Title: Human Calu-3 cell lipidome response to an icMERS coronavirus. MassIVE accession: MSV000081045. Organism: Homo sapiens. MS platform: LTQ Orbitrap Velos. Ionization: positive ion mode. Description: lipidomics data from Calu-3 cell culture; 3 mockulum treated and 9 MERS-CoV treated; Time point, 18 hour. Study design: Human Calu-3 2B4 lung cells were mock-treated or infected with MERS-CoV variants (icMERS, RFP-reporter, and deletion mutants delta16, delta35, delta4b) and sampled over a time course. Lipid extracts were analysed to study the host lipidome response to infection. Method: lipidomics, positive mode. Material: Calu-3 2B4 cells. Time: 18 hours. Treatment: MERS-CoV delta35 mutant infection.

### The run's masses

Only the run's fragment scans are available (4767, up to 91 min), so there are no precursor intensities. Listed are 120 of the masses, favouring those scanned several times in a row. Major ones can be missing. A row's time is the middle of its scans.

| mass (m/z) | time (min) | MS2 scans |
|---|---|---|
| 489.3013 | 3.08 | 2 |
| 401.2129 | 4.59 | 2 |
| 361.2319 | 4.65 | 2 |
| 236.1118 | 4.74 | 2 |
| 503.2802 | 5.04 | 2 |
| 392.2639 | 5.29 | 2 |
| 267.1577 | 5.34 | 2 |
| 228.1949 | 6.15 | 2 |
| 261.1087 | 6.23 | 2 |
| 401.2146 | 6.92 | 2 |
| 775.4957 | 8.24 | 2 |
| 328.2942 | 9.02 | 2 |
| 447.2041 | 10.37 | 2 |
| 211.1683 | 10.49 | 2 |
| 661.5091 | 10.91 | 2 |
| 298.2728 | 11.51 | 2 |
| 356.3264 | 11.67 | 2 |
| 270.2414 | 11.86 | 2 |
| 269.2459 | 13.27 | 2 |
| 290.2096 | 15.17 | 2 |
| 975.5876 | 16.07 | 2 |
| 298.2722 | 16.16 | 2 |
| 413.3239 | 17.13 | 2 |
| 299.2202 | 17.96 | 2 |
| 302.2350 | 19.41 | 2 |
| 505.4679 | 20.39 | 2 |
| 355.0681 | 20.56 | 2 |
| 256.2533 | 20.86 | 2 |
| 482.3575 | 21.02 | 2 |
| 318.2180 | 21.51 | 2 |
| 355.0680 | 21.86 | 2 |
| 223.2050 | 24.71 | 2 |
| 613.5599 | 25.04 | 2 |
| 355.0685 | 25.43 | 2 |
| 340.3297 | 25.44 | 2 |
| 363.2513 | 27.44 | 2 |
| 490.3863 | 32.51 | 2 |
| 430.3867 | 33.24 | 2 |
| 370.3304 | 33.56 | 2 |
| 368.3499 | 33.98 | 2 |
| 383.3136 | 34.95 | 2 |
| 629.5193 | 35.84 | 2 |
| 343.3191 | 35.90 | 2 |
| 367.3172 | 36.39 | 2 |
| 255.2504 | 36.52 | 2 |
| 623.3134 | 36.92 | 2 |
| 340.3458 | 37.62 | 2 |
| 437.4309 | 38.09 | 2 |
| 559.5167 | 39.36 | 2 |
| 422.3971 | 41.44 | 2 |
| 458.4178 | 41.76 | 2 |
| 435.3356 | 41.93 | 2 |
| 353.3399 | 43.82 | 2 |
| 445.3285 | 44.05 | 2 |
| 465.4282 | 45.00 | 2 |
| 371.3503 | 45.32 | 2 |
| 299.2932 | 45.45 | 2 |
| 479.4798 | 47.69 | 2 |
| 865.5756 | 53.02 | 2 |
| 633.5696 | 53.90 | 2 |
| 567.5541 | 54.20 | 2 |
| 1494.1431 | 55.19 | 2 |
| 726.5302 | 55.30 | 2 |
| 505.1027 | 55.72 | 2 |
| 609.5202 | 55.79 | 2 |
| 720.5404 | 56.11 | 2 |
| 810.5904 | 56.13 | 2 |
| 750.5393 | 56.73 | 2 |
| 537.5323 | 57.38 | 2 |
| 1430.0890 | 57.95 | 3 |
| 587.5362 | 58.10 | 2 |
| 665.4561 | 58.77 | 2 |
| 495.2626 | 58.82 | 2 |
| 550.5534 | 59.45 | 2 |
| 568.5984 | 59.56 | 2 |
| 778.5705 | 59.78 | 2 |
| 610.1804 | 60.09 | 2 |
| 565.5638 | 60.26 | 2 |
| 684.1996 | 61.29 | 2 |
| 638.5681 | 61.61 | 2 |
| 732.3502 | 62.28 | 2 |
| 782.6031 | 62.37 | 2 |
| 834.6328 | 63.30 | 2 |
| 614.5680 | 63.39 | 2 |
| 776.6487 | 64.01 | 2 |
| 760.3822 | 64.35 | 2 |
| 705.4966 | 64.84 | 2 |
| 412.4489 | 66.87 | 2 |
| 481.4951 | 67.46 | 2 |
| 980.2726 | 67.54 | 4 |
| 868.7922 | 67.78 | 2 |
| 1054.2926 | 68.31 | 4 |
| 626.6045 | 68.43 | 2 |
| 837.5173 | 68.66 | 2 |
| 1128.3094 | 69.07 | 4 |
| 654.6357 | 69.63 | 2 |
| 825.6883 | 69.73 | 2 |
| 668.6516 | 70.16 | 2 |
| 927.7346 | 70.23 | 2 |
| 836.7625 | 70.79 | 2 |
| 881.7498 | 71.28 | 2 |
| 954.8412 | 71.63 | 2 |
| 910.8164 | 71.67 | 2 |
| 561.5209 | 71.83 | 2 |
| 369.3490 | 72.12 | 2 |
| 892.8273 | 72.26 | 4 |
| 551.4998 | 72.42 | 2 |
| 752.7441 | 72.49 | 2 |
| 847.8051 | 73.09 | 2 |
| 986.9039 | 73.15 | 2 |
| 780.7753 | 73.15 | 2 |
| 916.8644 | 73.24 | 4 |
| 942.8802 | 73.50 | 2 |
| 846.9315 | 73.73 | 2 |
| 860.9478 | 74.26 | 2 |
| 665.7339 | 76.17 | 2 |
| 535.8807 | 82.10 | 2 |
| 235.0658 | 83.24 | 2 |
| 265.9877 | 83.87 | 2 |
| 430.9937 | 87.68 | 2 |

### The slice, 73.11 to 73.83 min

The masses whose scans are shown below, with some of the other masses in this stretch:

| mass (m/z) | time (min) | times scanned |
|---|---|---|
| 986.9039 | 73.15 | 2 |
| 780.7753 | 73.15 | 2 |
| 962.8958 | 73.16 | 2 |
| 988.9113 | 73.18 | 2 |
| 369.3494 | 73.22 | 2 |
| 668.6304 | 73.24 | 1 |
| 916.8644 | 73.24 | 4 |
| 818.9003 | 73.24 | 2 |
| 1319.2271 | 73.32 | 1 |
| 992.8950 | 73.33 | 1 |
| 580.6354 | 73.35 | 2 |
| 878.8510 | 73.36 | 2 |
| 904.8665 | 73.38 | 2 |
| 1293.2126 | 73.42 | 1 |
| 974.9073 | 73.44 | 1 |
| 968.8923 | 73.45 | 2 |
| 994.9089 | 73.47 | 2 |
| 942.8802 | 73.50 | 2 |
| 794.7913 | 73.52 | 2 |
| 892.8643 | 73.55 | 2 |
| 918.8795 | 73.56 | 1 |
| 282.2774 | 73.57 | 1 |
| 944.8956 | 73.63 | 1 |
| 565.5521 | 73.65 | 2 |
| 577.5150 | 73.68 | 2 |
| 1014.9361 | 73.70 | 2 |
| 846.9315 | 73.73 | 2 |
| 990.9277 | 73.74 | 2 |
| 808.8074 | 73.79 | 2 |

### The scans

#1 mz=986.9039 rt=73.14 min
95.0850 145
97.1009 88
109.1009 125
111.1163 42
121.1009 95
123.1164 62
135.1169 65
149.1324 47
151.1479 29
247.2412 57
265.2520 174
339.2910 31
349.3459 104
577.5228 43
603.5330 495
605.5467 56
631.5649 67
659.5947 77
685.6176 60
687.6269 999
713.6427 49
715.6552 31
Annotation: Fragment formulas: 687.6269 C45H83O4+, 603.5330 C39H71O4+, 349.3459 C24H45O+, 265.2520 C18H33O+, 109.1009 C8H13+, 95.0850 C7H11+. Lipid: TG 60:3 (C63H116O6, [M+NH4]+). Only the total of carbons and double bonds is known.

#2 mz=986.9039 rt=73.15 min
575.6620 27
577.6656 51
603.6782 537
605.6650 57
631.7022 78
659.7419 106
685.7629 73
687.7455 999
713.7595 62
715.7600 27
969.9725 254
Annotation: Tentative composition C63H120NO6+. This scan alone may not settle the call.

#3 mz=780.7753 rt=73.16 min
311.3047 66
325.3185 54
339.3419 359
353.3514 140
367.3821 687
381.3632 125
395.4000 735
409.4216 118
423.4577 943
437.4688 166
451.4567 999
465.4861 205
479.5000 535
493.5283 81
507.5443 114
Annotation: Tentative composition C50H102NO4+. This scan alone may not settle the call.

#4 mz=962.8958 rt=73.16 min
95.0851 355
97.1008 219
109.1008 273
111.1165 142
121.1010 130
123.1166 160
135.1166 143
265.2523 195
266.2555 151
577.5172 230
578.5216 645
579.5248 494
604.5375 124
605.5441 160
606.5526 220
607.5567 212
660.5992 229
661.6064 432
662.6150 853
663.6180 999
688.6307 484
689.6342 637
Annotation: Tentative composition C61H118NO6+. The selected precursor is its M+2 isotope peak.

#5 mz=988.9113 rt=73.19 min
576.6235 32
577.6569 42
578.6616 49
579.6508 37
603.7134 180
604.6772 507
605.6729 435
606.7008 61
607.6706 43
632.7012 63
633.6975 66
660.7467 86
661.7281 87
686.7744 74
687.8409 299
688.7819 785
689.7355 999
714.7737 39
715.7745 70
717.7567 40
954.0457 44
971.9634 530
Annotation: Tentative composition C63H120NO6+. The selected precursor is its M+2 isotope peak.

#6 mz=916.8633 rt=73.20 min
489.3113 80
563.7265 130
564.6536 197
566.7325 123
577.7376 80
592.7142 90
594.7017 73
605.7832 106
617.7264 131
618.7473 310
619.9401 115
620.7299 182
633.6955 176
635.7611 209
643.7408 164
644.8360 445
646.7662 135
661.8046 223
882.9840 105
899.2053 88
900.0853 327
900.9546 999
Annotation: Tentative composition C59H114NO5+. This scan alone may not settle the call.

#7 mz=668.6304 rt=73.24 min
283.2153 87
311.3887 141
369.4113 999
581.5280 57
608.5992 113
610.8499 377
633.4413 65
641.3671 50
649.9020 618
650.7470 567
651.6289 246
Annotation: The ion is C45H82NO2+. This scan alone may not settle the call.

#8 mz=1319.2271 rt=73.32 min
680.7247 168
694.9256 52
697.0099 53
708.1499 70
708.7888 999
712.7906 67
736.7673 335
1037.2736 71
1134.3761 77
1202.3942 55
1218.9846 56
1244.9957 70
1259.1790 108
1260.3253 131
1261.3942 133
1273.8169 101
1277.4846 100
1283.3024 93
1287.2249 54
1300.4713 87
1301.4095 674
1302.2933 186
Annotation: Tentative composition C90H160NO4+. Another ion of the same compound would help confirm this.

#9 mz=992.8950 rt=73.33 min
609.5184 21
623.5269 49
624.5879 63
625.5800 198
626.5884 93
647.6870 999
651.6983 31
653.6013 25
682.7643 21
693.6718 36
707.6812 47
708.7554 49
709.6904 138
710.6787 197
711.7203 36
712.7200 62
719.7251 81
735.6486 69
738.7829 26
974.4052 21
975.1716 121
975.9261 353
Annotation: Peaks explained: 719.7251 C48H95O3+, 710.6787 C48H88NO2+, 626.5884 C42H76NO2+. Tentative composition C65H118NO5+.

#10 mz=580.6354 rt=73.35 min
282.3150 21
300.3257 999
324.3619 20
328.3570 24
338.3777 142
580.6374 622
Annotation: Fragment formulas: 338.3777 C23H48N+, 300.3257 C19H42NO+. Tentative composition C39H82NO+. Likely class: Organonitrogen compounds.

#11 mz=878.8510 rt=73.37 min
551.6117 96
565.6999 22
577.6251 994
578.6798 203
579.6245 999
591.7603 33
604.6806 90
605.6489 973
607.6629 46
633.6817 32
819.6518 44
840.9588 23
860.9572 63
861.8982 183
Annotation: Tentative composition C56H112NO5+. This scan alone may not settle the call.

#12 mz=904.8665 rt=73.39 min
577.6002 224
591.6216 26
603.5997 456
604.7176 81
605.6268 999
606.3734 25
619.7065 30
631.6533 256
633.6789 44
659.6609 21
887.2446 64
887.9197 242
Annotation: Tentative composition C58H114NO5+. This scan alone may not settle the call.

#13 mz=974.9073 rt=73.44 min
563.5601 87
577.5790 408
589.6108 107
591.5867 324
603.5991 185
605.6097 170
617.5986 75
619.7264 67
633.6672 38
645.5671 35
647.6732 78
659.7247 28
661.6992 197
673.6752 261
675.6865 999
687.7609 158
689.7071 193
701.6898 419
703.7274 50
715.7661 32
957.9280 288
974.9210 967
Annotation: Tentative composition C62H120NO6+.

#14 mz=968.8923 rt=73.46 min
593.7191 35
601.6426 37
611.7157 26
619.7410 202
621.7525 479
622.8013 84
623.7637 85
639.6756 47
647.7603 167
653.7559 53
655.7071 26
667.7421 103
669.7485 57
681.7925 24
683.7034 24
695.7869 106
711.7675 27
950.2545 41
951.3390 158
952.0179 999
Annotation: Tentative composition C63H118NO5+. This scan alone may not settle the call.

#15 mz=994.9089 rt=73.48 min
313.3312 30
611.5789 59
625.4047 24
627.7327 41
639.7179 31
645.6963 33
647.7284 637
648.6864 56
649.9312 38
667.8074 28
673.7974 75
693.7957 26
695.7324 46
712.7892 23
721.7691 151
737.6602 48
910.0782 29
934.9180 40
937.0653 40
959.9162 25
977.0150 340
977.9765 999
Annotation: Tentative composition C65H120NO5+. Another ion of the same compound would help confirm this.

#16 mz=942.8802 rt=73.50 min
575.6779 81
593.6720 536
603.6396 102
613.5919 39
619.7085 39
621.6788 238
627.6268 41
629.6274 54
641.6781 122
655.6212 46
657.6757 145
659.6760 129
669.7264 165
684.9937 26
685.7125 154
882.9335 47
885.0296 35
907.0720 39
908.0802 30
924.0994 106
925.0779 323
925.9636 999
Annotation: Tentative composition C61H116NO5+. This scan alone may not settle the call.

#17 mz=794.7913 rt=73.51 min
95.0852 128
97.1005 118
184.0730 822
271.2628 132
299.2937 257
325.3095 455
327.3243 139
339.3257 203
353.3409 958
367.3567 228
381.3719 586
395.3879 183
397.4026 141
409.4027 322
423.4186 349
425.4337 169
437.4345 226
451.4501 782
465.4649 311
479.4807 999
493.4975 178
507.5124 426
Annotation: Fragments with one fitting formula: 97.1005 C7H13+, 95.0852 C7H11+. Formula: undetermined. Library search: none.

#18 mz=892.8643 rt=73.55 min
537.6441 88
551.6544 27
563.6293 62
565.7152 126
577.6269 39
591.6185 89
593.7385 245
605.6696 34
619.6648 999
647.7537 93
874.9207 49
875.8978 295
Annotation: Tentative composition C57H114NO5+.

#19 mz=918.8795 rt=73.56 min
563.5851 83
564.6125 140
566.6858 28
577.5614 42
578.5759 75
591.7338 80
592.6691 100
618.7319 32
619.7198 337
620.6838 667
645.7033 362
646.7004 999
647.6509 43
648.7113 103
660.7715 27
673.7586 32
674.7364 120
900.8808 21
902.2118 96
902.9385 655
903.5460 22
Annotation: Tentative composition C59H116NO5+.
Structure candidates for C59H115NO5 [M+H]+, most likely first:
  CCCCCCC=CCCCCCCCC(=O)OCCCCCCCCCCCCCCCCCCCC(=O)NC(CO)C(O)CCCCCCCCCCCCCCCCCCCC 6%
  CCCCCCC=CCCCCCCCC(=O)OCCCCCCCCCCCCCCCCCCCCCCCCCCCCC(=O)NC(CO)C(O)CCCCCCCCCCC 5%
  CCCCCCC=CCCCCCCCC(=O)OCCCCCCCCCCCCCCCCCCCCCCCC(=O)NC(CO)C(O)CCCCCCCCCCCCCCCC 4%
  CCCCCCC=CCCCCCCCC(=O)OCCCCCCCCCCCCCCC(=O)NC(CO)C(O)CCCCCCCCCCCCCCCCCCCCCCCCC 4%
  CCCCCCC=CCCCCCCCC(=O)OCCCCCCCCCCCCCCCCCCCCCC(=O)NC(CO)C(O)CCCCCCCCCCCCCCCCCC 4%
  something else 77%

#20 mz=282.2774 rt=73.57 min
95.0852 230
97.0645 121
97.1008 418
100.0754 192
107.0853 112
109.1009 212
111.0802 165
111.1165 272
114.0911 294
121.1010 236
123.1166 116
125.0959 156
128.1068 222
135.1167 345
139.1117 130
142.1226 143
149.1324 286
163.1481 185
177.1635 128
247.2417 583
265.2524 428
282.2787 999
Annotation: FA 18:1 amide, C18H35NO, [M+H]+ (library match). Belongs to fatty acid amide.

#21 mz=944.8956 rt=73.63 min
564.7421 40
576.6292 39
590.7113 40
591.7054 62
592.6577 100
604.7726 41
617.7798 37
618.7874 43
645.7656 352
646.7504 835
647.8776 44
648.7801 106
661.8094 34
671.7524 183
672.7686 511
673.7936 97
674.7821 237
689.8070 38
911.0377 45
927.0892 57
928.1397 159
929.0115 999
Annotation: Tentative composition C61H118NO5+. This scan alone may not settle the call.

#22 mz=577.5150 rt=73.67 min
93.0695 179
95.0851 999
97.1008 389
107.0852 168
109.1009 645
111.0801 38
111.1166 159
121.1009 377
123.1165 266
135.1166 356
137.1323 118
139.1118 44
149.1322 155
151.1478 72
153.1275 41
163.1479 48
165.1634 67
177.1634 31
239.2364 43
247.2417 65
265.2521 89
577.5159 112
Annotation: The ion is C37H69O4+. Likely class: Glycerolipids.

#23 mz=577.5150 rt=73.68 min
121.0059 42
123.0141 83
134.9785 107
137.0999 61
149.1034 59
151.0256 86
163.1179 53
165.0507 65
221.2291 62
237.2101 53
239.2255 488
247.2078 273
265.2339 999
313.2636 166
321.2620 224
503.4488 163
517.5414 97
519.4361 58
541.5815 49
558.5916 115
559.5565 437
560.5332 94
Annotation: The ion is C37H69O4+. This scan alone may not settle the call.

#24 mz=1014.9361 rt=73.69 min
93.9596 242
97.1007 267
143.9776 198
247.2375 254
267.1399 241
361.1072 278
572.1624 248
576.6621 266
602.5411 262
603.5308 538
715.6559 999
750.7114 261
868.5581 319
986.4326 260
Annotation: [M+NH4]+ of TG 62:3, C65H120O6 (rule-based lipid annotation). Sum composition; the individual chains are not resolved.

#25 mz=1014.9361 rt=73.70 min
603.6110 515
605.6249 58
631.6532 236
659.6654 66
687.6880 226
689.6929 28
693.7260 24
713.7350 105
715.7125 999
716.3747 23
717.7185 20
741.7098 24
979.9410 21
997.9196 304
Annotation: Tentative composition C65H124NO6+.

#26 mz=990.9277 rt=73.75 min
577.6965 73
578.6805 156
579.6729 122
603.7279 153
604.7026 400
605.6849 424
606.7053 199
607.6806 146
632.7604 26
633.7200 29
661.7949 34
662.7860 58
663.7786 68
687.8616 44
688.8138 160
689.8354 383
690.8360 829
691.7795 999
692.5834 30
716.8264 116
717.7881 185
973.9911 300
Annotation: Tentative composition C63H122NO6+. The selected precursor is its M+2 isotope peak.

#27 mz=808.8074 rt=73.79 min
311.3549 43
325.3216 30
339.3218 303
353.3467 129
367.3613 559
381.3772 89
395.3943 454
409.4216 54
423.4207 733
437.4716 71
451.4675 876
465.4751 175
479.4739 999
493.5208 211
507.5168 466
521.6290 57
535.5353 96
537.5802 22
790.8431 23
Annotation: Tentative composition C52H106NO4+. This scan alone may not settle the call.

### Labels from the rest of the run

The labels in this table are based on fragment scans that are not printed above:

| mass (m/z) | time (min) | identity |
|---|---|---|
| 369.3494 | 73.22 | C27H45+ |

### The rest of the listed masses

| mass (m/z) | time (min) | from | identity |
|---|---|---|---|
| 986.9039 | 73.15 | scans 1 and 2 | TG 60:3, C63H116O6 [M+NH4]+ |
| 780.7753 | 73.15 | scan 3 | tentatively C50H102NO4+ |
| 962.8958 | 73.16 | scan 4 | perhaps an isotope peak of C61H118NO6+ |
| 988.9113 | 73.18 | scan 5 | perhaps an isotope peak of C63H120NO6+ |
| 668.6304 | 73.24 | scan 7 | probably C45H82NO2+ |
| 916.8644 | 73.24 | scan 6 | tentatively C59H114NO5+ |
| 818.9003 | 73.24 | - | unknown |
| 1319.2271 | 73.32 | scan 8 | tentatively C90H160NO4+ |
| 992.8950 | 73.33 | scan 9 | tentatively C65H118NO5+ |
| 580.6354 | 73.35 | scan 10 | tentatively C39H82NO+ |
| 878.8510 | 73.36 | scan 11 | tentatively C56H112NO5+ |
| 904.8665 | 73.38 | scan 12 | tentatively C58H114NO5+ |
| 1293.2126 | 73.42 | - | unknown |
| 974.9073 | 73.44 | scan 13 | tentatively C62H120NO6+ |
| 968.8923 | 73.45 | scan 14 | tentatively C63H118NO5+ |
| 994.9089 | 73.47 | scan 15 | tentatively C65H120NO5+ |
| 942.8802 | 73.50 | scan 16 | tentatively C61H116NO5+ |
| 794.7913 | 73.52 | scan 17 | unknown |
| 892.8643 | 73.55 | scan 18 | tentatively C57H114NO5+ |
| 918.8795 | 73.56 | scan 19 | tentatively C59H116NO5+ |
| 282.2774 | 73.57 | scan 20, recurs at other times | putatively FA 18:1 amide, C18H35NO [M+H]+, usually a lab contaminant (perhaps background, or a peak's tail) |
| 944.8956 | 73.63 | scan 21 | tentatively C61H118NO5+ |
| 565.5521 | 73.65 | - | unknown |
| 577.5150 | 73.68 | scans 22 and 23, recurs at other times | C37H69O4+ (perhaps background, or a peak's tail) |
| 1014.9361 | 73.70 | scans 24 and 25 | TG 62:3, C65H120O6 [M+NH4]+ |
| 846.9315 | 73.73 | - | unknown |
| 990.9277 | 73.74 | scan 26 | perhaps an isotope peak of C63H122NO6+ |
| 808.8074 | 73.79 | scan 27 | tentatively C52H106NO4+ |